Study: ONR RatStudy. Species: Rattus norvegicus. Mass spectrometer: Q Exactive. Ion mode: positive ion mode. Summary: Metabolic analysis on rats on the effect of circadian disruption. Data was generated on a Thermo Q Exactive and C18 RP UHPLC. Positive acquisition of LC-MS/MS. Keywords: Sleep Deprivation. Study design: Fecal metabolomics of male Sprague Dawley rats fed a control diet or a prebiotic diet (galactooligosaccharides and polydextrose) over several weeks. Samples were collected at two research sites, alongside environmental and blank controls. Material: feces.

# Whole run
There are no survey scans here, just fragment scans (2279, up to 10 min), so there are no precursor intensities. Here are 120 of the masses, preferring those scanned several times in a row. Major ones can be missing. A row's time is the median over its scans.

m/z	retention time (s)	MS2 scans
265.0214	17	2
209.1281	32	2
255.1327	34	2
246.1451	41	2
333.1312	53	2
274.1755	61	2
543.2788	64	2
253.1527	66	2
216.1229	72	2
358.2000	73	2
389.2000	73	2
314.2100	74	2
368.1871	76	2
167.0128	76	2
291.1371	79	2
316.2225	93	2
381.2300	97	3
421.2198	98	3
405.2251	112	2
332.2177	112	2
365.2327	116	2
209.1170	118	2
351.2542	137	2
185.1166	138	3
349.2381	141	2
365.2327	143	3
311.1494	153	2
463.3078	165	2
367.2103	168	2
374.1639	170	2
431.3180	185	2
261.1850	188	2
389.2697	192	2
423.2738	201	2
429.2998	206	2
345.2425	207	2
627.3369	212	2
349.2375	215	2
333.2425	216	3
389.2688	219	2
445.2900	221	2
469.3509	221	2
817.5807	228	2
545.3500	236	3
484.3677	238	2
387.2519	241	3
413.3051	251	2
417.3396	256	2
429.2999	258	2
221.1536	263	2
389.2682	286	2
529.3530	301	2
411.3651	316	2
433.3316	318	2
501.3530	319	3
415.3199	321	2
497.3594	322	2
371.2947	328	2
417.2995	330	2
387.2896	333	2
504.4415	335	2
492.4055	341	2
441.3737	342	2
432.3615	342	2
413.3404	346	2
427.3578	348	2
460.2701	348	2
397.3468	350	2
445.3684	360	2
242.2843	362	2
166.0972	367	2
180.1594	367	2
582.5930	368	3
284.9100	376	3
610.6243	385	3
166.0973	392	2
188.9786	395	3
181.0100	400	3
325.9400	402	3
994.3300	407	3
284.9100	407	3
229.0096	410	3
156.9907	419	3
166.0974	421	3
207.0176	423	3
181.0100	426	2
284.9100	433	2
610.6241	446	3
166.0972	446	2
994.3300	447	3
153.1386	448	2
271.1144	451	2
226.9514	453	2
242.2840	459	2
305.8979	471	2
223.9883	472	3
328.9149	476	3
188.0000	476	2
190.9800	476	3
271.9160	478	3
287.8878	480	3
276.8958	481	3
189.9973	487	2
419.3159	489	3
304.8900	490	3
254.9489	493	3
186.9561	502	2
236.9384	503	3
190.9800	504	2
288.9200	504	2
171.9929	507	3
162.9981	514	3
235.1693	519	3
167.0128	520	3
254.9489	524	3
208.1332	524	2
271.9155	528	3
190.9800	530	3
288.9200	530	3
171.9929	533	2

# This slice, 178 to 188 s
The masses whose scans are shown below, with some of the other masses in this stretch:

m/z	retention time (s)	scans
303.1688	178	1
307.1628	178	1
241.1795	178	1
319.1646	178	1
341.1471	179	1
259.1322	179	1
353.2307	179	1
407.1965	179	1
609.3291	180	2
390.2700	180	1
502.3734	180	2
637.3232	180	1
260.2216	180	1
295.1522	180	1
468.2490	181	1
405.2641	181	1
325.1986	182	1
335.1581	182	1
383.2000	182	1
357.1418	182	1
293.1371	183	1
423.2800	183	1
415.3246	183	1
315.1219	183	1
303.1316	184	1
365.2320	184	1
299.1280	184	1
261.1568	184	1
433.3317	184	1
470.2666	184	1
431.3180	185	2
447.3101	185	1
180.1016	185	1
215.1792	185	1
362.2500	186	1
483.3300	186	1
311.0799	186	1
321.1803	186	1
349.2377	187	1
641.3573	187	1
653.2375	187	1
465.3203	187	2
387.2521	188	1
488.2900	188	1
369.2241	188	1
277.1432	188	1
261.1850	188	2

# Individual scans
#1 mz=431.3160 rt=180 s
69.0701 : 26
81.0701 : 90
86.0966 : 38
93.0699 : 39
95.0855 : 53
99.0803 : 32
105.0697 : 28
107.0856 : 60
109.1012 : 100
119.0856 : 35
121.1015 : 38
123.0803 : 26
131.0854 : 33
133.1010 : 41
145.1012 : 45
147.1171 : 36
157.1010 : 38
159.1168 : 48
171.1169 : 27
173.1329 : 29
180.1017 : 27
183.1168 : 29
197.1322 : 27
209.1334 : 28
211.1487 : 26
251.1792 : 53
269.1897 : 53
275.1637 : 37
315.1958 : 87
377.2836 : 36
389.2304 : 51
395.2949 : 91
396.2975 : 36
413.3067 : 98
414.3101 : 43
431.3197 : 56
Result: Losses from the precursor: H2O to 413.3067, 2 H2O to 395.2949, 3 H2O to 377.2836. By mass alone: 173.1329 C13H17+, 171.1169 C13H15+, 159.1168 C12H15+, 157.1010 C12H13+, 147.1171 C11H15+, 145.1012 C11H13+, 133.1010 C10H13+, 131.0854 C10H11+, 119.0856 C9H11+, 109.1012 C8H13+, 107.0856 C8H11+, 105.0697 C8H9+, 95.0855 C7H11+, 93.0699 C7H9+, 86.0966 C5H12N+, 81.0701 C6H9+, 69.0701 C5H9+. Commonly read as 86.0966 (leucine or isoleucine immonium), though other structures fit.

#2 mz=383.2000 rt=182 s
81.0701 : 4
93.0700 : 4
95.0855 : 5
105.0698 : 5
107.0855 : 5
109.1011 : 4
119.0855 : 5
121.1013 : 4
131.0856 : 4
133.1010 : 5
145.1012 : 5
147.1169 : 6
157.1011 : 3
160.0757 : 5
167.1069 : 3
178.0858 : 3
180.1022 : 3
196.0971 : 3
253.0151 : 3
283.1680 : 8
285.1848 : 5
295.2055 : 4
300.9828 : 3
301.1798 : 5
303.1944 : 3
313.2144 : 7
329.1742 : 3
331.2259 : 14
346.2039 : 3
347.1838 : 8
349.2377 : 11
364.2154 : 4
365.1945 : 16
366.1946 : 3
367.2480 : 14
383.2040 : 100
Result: By mass alone: 157.1011 C12H13+, 147.1169 C11H15+, 145.1012 C11H13+, 133.1010 C10H13+, 131.0856 C10H11+, 119.0855 C9H11+, 109.1011 C8H13+, 107.0855 C8H11+, 105.0698 C8H9+, 95.0855 C7H11+, 93.0700 C7H9+, 81.0701 C6H9+.

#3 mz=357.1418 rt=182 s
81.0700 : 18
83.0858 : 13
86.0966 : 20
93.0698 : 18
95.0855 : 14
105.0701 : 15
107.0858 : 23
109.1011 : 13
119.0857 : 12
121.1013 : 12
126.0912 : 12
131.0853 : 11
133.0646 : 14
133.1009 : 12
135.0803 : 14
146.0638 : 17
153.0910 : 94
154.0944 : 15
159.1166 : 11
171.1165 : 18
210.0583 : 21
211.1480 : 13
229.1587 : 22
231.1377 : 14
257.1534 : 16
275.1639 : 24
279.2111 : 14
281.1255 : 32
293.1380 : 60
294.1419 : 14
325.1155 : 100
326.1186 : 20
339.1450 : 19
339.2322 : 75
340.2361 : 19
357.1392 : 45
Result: Likely formula C17H22N2O5 ([M+Na]+, ion C17H22N2NaO5+). Another ion of the same compound would help confirm this. Confidence 0.92.
Annotated peaks: 81.0700 C6H9+; 83.0858 C6H11+; 86.0966 C5H12N+; 93.0698 C7H9+; 95.0855 C7H11+; 105.0701 C8H9+; 107.0858 C8H11+; 109.1011 C8H13+; 119.0857 C9H11+; 126.0912 C7H12NO+; 131.0853 C10H11+; 133.0646 C9H9O+; 133.1009 C10H13+; 135.0803 C9H11O+; 153.0910 C9H13O2+; 159.1166 C12H15+ (loss of C5H7N2NaO5); 171.1165 C13H15+ (loss of C4H7N2NaO5); 211.1480 C16H19+ (loss of CH3N2NaO5); 229.1587 C16H21O+ (loss of CHN2NaO4); 231.1377 C15H19O2+ (loss of C2H3N2NaO3); 281.1255 C15H18N2NaO2+ (loss of C2H4O3); 325.1155 C16H18N2NaO4+ (loss of CH4O); 357.1392 C17H22N2NaO5+ (precursor)

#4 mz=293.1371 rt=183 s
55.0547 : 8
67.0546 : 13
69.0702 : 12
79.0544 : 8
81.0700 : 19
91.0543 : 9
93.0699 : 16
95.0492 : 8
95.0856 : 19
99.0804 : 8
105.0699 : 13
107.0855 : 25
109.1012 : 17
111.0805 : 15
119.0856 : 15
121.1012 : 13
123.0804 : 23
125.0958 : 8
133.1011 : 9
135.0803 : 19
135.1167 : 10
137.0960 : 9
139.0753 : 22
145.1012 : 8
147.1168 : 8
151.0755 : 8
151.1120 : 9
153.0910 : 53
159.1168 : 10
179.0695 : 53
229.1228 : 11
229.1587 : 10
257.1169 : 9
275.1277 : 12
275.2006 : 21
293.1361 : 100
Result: Best ion formula, uncertain: C16H21O5+. Confidence 0.80.
Annotated peaks: 55.0547 C4H7+; 67.0546 C5H7+; 69.0702 C5H9+; 79.0544 C6H7+; 81.0700 C6H9+; 91.0543 C7H7+; 93.0699 C7H9+; 95.0492 C6H7O+ (loss of C10H14O4); 95.0856 C7H11+ (loss of C9H10O5); 99.0804 C6H11O+ (loss of C10H10O4); 105.0699 C8H9+ (loss of C8H12O5); 107.0855 C8H11+ (loss of C8H10O5); 109.1012 C8H13+ (loss of C8H8O5); 111.0805 C7H11O+ (loss of C9H10O4); 119.0856 C9H11+ (loss of C7H10O5); 123.0804 C8H11O+ (loss of C8H10O4); 125.0958 C8H13O+ (loss of C8H8O4); 133.1011 C10H13+ (loss of C6H8O5); 135.0803 C9H11O+ (loss of C7H10O4); 135.1167 C10H15+ (loss of C6H6O5); 137.0960 C9H13O+ (loss of C7H8O4); 139.0753 C8H11O2+ (loss of C8H10O3); 145.1012 C11H13+ (loss of C5H8O5); 147.1168 C11H15+ (loss of C5H6O5); 151.0755 C9H11O2+ (loss of C7H10O3); 151.1120 C10H15O+ (loss of C6H6O4); 153.0910 C9H13O2+ (loss of C7H8O3); 159.1168 C12H15+ (loss of C4H6O5); 179.0695 C10H11O3+ (loss of C6H10O2); 229.1228 C15H17O2+ (loss of CH2O2 + H2O); 257.1169 C16H17O3+ (loss of 2 H2O); 275.1277 C16H19O4+ (loss of H2O); 293.1361 C16H21O5+ (precursor)

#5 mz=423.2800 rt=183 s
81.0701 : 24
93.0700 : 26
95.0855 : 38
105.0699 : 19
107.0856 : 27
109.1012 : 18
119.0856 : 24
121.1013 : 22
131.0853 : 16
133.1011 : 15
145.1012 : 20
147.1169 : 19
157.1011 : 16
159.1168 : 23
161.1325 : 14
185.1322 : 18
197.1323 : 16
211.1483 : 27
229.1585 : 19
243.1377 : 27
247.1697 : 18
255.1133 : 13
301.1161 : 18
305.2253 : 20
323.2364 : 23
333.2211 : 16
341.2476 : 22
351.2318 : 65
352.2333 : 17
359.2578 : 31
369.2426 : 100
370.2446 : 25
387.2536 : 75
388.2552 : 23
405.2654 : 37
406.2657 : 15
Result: By mass alone: 161.1325 C12H17+, 159.1168 C12H15+, 157.1011 C12H13+, 147.1169 C11H15+, 145.1012 C11H13+, 133.1011 C10H13+, 131.0853 C10H11+, 119.0856 C9H11+, 109.1012 C8H13+, 107.0856 C8H11+, 105.0699 C8H9+, 95.0855 C7H11+, 93.0700 C7H9+, 81.0701 C6H9+.

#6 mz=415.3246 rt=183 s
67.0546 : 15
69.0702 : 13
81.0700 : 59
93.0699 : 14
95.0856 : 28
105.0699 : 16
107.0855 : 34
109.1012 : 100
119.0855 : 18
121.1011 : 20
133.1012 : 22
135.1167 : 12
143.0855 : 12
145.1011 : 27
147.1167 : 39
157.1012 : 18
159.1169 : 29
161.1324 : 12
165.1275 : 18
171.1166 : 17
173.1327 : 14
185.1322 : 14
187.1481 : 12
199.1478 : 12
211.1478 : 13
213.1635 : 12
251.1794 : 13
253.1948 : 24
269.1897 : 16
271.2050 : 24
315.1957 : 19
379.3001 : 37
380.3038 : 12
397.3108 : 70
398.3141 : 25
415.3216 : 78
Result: Composition C27H43O3+; not identified further. Confidence 1.00.
Annotated peaks: 67.0546 C5H7+; 69.0702 C5H9+; 81.0700 C6H9+; 93.0699 C7H9+; 95.0856 C7H11+; 105.0699 C8H9+; 107.0855 C8H11+; 109.1012 C8H13+; 119.0855 C9H11+; 133.1012 C10H13+; 135.1167 C10H15+; 143.0855 C11H11+; 145.1011 C11H13+; 147.1167 C11H15+; 157.1012 C12H13+; 159.1169 C12H15+; 161.1324 C12H17+; 165.1275 C11H17O+; 171.1166 C13H15+; 173.1327 C13H17+; 185.1322 C14H17+; 187.1481 C14H19+; 199.1478 C15H19+; 211.1478 C16H19+; 213.1635 C16H21+; 253.1948 C19H25+ (loss of C8H18O3); 269.1897 C19H25O+ (loss of C8H18O2); 271.2050 C19H27O+ (loss of C8H16O2); 315.1957 C20H27O3+ (loss of C7H16); 379.3001 C27H39O+ (loss of 2 H2O); 397.3108 C27H41O2+ (loss of H2O); 415.3216 C27H43O3+ (precursor)

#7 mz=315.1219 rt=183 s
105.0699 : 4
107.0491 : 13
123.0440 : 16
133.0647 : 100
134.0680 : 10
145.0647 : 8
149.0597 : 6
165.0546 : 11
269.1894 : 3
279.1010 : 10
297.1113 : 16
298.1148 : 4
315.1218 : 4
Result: Likely formula C18H18O5 ([M+H]+, ion C18H19O5+). Confidence 0.98.
Possible structures for C18H18O5 [M+H]+ (probability): 5-Hydroxyenterolactone, O=C1OCC(Cc2cccc(O)c2)C1Cc1cc(O)cc(O)c1 26%; 4'-Hydroxyenterolactone, O=C1OCC(Cc2ccc(O)c(O)c2)C1Cc1cccc(O)c1 10%; 4-Hydroxyenterolactone, O=C1OCC(Cc2cccc(O)c2)C1Cc1ccc(O)c(O)c1 8%; 6'-Hydroxyenterolactone, O=C1OCC(Cc2cc(O)ccc2O)C1Cc1cccc(O)c1 4%; 6-Hydroxyenterolactone, O=C1OCC(Cc2cccc(O)c2)C1Cc1cc(O)ccc1O 4%; none of these 48%
Annotated peaks: 107.0491 C7H7O+; 123.0440 C7H7O2+ (loss of C11H12O3); 133.0647 C9H9O+ (loss of C9H10O4); 145.0647 C10H9O+ (loss of C8H10O4); 149.0597 C9H9O2+ (loss of C9H10O3); 165.0546 C9H9O3+ (loss of C9H10O2); 279.1010 C18H15O3+ (loss of 2 H2O); 297.1113 C18H17O4+ (loss of H2O); 315.1218 C18H19O5+ (precursor)

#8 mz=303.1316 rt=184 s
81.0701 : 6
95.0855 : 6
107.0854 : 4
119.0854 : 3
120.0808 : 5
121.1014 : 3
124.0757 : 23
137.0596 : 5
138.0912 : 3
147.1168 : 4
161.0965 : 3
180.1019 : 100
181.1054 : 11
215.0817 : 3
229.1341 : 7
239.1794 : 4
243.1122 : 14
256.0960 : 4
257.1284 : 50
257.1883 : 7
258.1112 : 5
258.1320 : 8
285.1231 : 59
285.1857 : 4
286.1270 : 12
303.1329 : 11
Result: Likely formula C16H18N2O4 ([M+H]+, ion C16H19N2O4+). Confidence 0.88.
Possible structures for C16H18N2O4 [M+H]+ (probability): C=CC1=C(C)C(=CC2=C(C)C(CCC(=O)O)C(=O)N2)NC1=O 17%; none of these 83%
Annotated peaks: 81.0701 C6H9+; 95.0855 C7H11+; 120.0808 C8H10N+ (loss of C8H9NO4); 124.0757 C7H10NO+ (loss of C9H9NO3); 137.0596 C8H9O2+ (loss of C8H10N2O2); 180.1019 C10H14NO2+ (loss of C6H5NO2); 229.1341 C14H17N2O+ (loss of C2H2O3); 243.1122 C14H15N2O2+ (loss of C2H4O2); 257.1284 C15H17N2O2+ (loss of CH2O2); 258.1112 C15H16NO3+ (loss of CH3NO); 285.1231 C16H17N2O3+ (loss of H2O); 303.1329 C16H19N2O4+ (precursor)

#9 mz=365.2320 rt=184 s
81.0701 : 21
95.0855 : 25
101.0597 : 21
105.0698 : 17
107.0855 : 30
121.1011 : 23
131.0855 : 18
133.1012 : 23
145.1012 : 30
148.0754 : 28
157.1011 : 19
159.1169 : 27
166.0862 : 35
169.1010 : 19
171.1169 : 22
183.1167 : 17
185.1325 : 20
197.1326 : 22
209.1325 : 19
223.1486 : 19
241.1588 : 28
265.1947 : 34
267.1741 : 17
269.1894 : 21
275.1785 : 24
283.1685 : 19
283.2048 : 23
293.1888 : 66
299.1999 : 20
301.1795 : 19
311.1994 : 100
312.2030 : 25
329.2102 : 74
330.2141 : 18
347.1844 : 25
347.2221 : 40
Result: Likely formula C21H32O5 ([M+H]+, ion C21H33O5+). Confidence 0.82.
Possible structures for C21H32O5 [M+H]+ (probability): 3a,11b,21-Trihydroxy-20-oxo-5b-pregnan-18-al, CC12CCC(O)CC1CCC1C2C(O)CC2(C=O)C(C(=O)CO)CCC12 20%; Tetrahydrocortisone, CC12CCC(O)CC1CCC1C2C(=O)CC2(C)C1CCC2(O)C(=O)CO 16%; CC12CC(=O)C3C(CC(O)C4CC(O)CCC43C)C1CCC2C(=O)CO 7%; none of these 57%
Annotated peaks: 81.0701 C6H9+; 95.0855 C7H11+; 101.0597 C5H9O2+; 105.0698 C8H9+; 107.0855 C8H11+; 131.0855 C10H11+; 133.1012 C10H13+; 145.1012 C11H13+; 157.1011 C12H13+; 159.1169 C12H15+; 169.1010 C13H13+; 171.1169 C13H15+ (loss of C8H18O5); 183.1167 C14H15+; 185.1325 C14H17+ (loss of C7H16O5); 197.1326 C15H17+; 265.1947 C20H25+; 267.1741 C19H23O+; 269.1894 C19H25O+; 275.1785 C21H23+; 283.1685 C19H23O2+; 283.2048 C20H27O+; 293.1888 C21H25O+; 299.1999 C20H27O2+; 301.1795 C19H25O3+; 311.1994 C21H27O2+ (loss of 3 H2O); 329.2102 C21H29O3+ (loss of 2 H2O); 347.2221 C21H31O4+ (loss of H2O)

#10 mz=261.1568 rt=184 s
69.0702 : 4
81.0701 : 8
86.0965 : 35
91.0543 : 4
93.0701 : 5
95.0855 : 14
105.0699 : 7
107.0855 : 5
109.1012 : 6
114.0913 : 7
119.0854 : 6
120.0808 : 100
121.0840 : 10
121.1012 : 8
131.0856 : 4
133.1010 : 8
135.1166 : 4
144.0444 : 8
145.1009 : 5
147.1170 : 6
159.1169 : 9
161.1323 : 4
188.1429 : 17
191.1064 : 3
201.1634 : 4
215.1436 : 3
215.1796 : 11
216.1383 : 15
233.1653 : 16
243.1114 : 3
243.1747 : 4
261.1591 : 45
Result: By mass alone: 147.1170 C11H15+, 133.1010 C10H13+, 120.0808 C8H10N+, 119.0854 C9H11+, 109.1012 C8H13+, 107.0855 C8H11+, 105.0699 C8H9+, 95.0855 C7H11+, 86.0965 C5H12N+, 81.0701 C6H9+. Commonly read as 120.0808 (phenylalanine immonium), 86.0965 (leucine or isoleucine immonium), though other structures fit.

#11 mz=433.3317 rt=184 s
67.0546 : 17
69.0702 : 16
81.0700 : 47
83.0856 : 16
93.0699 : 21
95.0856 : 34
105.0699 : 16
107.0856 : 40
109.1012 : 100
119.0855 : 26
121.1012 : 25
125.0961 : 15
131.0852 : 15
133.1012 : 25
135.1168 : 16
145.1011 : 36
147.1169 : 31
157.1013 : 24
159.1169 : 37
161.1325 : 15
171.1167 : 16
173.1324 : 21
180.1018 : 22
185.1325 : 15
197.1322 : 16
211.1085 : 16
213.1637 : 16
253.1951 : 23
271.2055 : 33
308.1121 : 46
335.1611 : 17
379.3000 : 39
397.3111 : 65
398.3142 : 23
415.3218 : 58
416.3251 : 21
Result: Losses from the precursor: H2O to 415.3218, 2 H2O to 397.3111, 3 H2O to 379.3000. By mass alone: 173.1324 C13H17+, 171.1167 C13H15+, 161.1325 C12H17+, 159.1169 C12H15+, 157.1013 C12H13+, 147.1169 C11H15+, 145.1011 C11H13+, 135.1168 C10H15+, 133.1012 C10H13+, 131.0852 C10H11+, 119.0855 C9H11+, 109.1012 C8H13+, 107.0856 C8H11+, 105.0699 C8H9+, 95.0856 C7H11+, 93.0699 C7H9+, 83.0856 C6H11+, 81.0700 C6H9+, 69.0702 C5H9+, 67.0546 C5H7+.

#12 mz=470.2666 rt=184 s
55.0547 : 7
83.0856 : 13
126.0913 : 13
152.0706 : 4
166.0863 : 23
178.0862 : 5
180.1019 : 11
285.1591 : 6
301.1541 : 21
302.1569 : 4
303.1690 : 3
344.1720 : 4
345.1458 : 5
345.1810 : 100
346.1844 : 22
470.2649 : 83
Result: By mass alone: 83.0856 C6H11+, 55.0547 C4H7+.

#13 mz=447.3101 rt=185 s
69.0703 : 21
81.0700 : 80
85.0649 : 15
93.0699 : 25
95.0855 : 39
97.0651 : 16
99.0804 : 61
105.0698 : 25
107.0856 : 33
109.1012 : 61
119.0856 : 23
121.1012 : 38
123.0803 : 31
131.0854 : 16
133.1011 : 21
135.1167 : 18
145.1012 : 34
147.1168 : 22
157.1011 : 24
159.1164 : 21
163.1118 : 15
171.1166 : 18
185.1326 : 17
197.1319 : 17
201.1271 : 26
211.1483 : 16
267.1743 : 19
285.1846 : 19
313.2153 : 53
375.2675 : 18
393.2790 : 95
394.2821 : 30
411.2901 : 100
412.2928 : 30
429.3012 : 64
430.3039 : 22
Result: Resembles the [M+H]+ spectrum of a known compound (CC(C(O)CCC(C)(C)O)C1CCC2(O)C3=C(CCC12C)C1(C)CC(O)C(O)CC1C(=O)C3, m/z 465.3211); the precursor differs by -H2O. That gives C27H43O5+. Treat the relationship as a lead only.
Annotated peaks: 81.0700 C6H9+; 93.0699 C7H9+; 95.0855 C7H11+; 99.0804 C6H11O+; 105.0698 C8H9+; 107.0856 C8H11+; 109.1012 C8H13+; 119.0856 C9H11+; 133.1011 C10H13+; 135.1167 C10H15+; 145.1012 C11H13+; 147.1168 C11H15+; 157.1011 C12H13+; 159.1164 C12H15+; 163.1118 C11H15O+; 185.1326 C14H17+; 197.1319 C15H17+; 285.1846 C19H25O2+ (loss of C8H18O3); 313.2153 C21H29O2+ (loss of C6H14O3); 375.2675 C27H35O+; 393.2790 C27H37O2+ (loss of 3 H2O); 411.2901 C27H39O3+ (loss of 2 H2O); 429.3012 C27H41O4+ (loss of H2O)

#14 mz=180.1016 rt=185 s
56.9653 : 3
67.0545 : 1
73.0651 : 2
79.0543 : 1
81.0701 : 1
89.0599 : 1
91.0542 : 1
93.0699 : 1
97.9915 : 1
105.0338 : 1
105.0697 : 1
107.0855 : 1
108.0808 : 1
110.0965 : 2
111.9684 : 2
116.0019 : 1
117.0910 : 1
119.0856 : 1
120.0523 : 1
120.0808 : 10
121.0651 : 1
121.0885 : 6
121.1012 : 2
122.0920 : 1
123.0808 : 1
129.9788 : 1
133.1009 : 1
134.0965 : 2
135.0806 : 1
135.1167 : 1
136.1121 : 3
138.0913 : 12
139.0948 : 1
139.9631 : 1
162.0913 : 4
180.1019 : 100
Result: Composition C10H14NO2+; not identified further. Confidence 0.99.
Annotated peaks: 67.0545 C5H7+ (loss of C5H7NO2); 73.0651 C4H9O+ (loss of C6H5NO); 79.0543 C6H7+ (loss of C4H7NO2); 81.0701 C6H9+ (loss of C4H5NO2); 91.0542 C7H7+ (loss of C3H7NO2); 93.0699 C7H9+ (loss of C3H5NO2); 105.0338 C7H5O+ (loss of C3H9NO); 105.0697 C8H9+ (loss of C2H5NO2); 107.0855 C8H11+ (loss of C2H3NO2); 108.0808 C7H10N+ (loss of C3H4O2); 110.0965 C7H12N+ (loss of C3H2O2); 119.0856 C9H11+ (loss of CH3NO2); 120.0808 C8H10N+ (loss of C2H4O2); 121.0651 C8H9O+ (loss of C2H5NO); 123.0808 C8H11O+ (loss of C2H3NO); 134.0965 C9H12N+ (loss of CH2O2); 135.0806 C9H11O+ (loss of CH3NO); 136.1121 C9H14N+ (loss of CO2); 138.0913 C8H12NO+ (loss of C2H2O); 162.0913 C10H12NO+ (loss of H2O); 180.1019 C10H14NO2+ (precursor)

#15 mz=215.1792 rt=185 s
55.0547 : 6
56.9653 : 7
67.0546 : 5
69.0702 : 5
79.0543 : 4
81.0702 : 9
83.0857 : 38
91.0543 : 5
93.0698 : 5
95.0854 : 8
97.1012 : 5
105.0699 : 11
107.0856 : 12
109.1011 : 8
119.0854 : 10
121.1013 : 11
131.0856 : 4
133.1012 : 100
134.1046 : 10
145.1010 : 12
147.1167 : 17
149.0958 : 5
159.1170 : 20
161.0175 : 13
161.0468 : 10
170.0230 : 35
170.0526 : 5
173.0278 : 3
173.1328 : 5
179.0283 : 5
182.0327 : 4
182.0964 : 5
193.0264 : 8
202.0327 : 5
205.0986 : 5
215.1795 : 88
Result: Composition C16H23+; not identified further. Confidence 1.00.
Annotated peaks: 55.0547 C4H7+ (loss of C12H16); 67.0546 C5H7+ (loss of C11H16); 69.0702 C5H9+ (loss of C11H14); 79.0543 C6H7+ (loss of C10H16); 81.0702 C6H9+ (loss of C10H14); 83.0857 C6H11+ (loss of C10H12); 91.0543 C7H7+ (loss of C9H16); 93.0698 C7H9+ (loss of C9H14); 95.0854 C7H11+ (loss of C9H12); 97.1012 C7H13+ (loss of C9H10); 105.0699 C8H9+ (loss of C8H14); 107.0856 C8H11+ (loss of C8H12); 109.1011 C8H13+ (loss of C8H10); 119.0854 C9H11+ (loss of C7H12); 131.0856 C10H11+ (loss of C6H12); 133.1012 C10H13+ (loss of C6H10); 145.1010 C11H13+ (loss of C5H10); 147.1167 C11H15+ (loss of C5H8); 159.1170 C12H15+ (loss of C4H8); 173.1328 C13H17+ (loss of C3H6); 215.1795 C16H23+ (precursor)

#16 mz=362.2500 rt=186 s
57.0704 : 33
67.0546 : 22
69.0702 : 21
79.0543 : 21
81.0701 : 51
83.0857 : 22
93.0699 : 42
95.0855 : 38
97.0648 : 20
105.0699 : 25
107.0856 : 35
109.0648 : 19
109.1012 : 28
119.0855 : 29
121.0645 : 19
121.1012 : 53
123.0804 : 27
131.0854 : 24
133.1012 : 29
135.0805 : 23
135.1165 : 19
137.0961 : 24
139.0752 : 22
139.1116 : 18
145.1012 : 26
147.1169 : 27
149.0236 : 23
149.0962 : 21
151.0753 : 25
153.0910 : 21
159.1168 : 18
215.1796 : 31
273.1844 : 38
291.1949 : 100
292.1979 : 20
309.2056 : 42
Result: Likely formula C18H32O6 ([M+NH4]+, ion C18H36NO6+). Confidence 0.95.
Possible structures for C18H32O6 [M+NH4]+ (probability): delta14-10-PhytoF, CCC(O)C=CC1OC(C(O)CCCCCCCC(=O)O)CC1O 12%; delta14-9-PhytoF, CCC(O)C=CC(O)C1CC(O)C(CCCCCCCC(=O)O)O1 6%; FA 18:2+4O, CCC(O)C1CC(O)C(C=CC(O)CCCCCCCC(=O)O)O1 6%; delta10-13-PhytoF, CCC1OC(C(O)C=CC(O)CCCCCCCC(=O)O)CC1O 5%; none of these 71%
Annotated peaks: 57.0704 C4H9+; 67.0546 C5H7+; 69.0702 C5H9+; 79.0543 C6H7+; 81.0701 C6H9+; 83.0857 C6H11+; 93.0699 C7H9+; 95.0855 C7H11+; 97.0648 C6H9O+; 105.0699 C8H9+; 107.0856 C8H11+; 109.0648 C7H9O+; 109.1012 C8H13+; 119.0855 C9H11+; 121.0645 C8H9O+; 123.0804 C8H11O+; 131.0854 C10H11+; 133.1012 C10H13+; 135.0805 C9H11O+; 135.1165 C10H15+; 137.0961 C9H13O+; 139.0752 C8H11O2+; 139.1116 C9H15O+; 145.1012 C11H13+; 147.1169 C11H15+; 149.0236 C8H5O3+; 149.0962 C10H13O+; 151.0753 C9H11O2+; 153.0910 C9H13O2+; 159.1168 C12H15+; 215.1796 C16H23+; 273.1844 C18H25O2+; 291.1949 C18H27O3+; 309.2056 C18H29O4+ (loss of 2 H2O + NH3)

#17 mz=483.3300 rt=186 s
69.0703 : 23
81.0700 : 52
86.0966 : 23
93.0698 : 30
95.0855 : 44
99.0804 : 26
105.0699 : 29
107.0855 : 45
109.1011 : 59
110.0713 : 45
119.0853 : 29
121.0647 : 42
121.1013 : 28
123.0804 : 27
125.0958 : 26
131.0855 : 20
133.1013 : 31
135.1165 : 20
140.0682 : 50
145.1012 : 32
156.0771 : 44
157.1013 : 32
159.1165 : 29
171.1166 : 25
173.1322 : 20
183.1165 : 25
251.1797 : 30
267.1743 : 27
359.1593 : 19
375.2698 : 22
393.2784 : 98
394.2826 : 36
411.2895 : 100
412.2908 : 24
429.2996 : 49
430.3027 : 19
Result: Losses from the precursor: 3 H2O to 429.2996. By mass alone: 173.1322 C13H17+, 171.1166 C13H15+, 159.1165 C12H15+, 157.1013 C12H13+, 145.1012 C11H13+, 135.1165 C10H15+, 133.1013 C10H13+, 131.0855 C10H11+, 119.0853 C9H11+, 109.1011 C8H13+, 107.0855 C8H11+, 105.0699 C8H9+, 95.0855 C7H11+, 93.0698 C7H9+, 86.0966 C5H12N+, 81.0700 C6H9+, 69.0703 C5H9+. Commonly read as 86.0966 (leucine or isoleucine immonium), though other structures fit.

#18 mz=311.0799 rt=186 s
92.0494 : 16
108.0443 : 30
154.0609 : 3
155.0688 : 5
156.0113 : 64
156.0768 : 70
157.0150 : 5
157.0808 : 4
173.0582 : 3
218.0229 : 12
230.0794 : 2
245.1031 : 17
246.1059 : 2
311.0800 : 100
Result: Putatively Sulfadimethoxine (C12H14N4O4S, [M+H]+): c1c(NS(=O)(=O)c2ccc(N)cc2)nc(OC)nc1OC Ambiguous: Sulfadoxine (COc1ncnc(NS(=O)(=O)c2ccc(N)cc2)c1OC) fits too.
Annotated peaks: 92.0494 C6H6N+; 108.0443 C6H6NO+; 154.0609 C6H8N3O2+ (loss of C6H7NO2S); 156.0113 C6H6NO2S+ (loss of C6H9N3O2); 156.0768 C6H10N3O2+ (loss of C6H5NO2S); 218.0229 C6H8N3O4S+ (loss of C6H7N); 245.1031 C12H13N4O2+ (loss of H2O2S); 311.0800 C12H15N4O4S+ (precursor)

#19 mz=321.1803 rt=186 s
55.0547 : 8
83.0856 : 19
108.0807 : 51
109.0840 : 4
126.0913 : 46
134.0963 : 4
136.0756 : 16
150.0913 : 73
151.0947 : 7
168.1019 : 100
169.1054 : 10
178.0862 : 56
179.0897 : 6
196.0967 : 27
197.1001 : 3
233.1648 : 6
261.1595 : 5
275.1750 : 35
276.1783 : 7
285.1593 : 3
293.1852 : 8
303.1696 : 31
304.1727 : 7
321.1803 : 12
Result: Composition C17H25N2O4+; not identified further. Confidence 1.00.
Annotated peaks: 55.0547 C4H7+; 83.0856 C6H11+; 108.0807 C7H10N+; 126.0913 C7H12NO+ (loss of C10H13NO3); 136.0756 C8H10NO+ (loss of C9H15NO3); 150.0913 C9H12NO+ (loss of C8H13NO3); 168.1019 C9H14NO2+ (loss of C8H11NO2); 178.0862 C10H12NO2+ (loss of C7H13NO2); 196.0967 C10H14NO3+ (loss of C7H11NO); 233.1648 C14H21N2O+ (loss of C3H4O3); 261.1595 C15H21N2O2+ (loss of C2H4O2); 275.1750 C16H23N2O2+ (loss of CH2O2); 293.1852 C16H25N2O3+ (loss of CO); 303.1696 C17H23N2O3+ (loss of H2O); 321.1803 C17H25N2O4+ (precursor)

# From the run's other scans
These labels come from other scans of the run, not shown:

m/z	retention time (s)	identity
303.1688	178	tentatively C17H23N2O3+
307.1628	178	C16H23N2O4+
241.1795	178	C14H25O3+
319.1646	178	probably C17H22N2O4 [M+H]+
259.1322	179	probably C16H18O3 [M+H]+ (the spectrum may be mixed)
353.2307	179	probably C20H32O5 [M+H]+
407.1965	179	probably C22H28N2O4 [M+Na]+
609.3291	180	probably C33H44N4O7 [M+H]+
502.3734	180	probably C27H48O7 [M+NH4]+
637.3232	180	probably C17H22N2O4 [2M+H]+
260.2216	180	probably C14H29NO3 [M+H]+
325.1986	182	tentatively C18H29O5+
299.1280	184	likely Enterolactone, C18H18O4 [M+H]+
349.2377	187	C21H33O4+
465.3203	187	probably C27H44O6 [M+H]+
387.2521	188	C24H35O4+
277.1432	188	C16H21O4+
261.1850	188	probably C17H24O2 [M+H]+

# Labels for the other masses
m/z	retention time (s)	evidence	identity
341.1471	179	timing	probably [M+Na]+ of the molecule that gives 319.1646 (C17H22N2O4)
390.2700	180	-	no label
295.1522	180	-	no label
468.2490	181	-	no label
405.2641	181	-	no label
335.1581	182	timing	probably [M+H]+ of the molecule that gives 357.1418 (C17H22N2O5)
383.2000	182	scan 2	no label
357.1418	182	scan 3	probably C17H22N2O5 [M+Na]+
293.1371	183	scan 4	tentatively C16H21O5+
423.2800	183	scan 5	no label
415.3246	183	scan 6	C27H43O3+
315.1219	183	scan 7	probably C18H18O5 [M+H]+
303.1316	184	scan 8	probably C16H18N2O4 [M+H]+
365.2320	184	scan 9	probably C21H32O5 [M+H]+
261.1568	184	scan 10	no label
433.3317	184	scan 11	no label
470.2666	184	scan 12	no label
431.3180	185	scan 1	no label
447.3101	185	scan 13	C27H43O5+
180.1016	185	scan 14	C10H14NO2+
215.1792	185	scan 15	C16H23+
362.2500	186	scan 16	probably C18H32O6 [M+NH4]+
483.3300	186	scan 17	no label
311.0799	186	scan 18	putatively Sulfadimethoxine or an isomer, C12H14N4O4S [M+H]+, often an added standard
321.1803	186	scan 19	C17H25N2O4+
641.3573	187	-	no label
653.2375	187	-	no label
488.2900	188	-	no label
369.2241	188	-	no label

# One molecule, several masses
- At 178 s, 2 masses probably come from one molecule, C17H22N2O4: 319.1646 [M+H]+ and 341.1471 [M+Na]+.
- At 182 s, 2 masses probably come from one molecule, C17H22N2O5: 357.1418 [M+Na]+ and 335.1581 [M+H]+.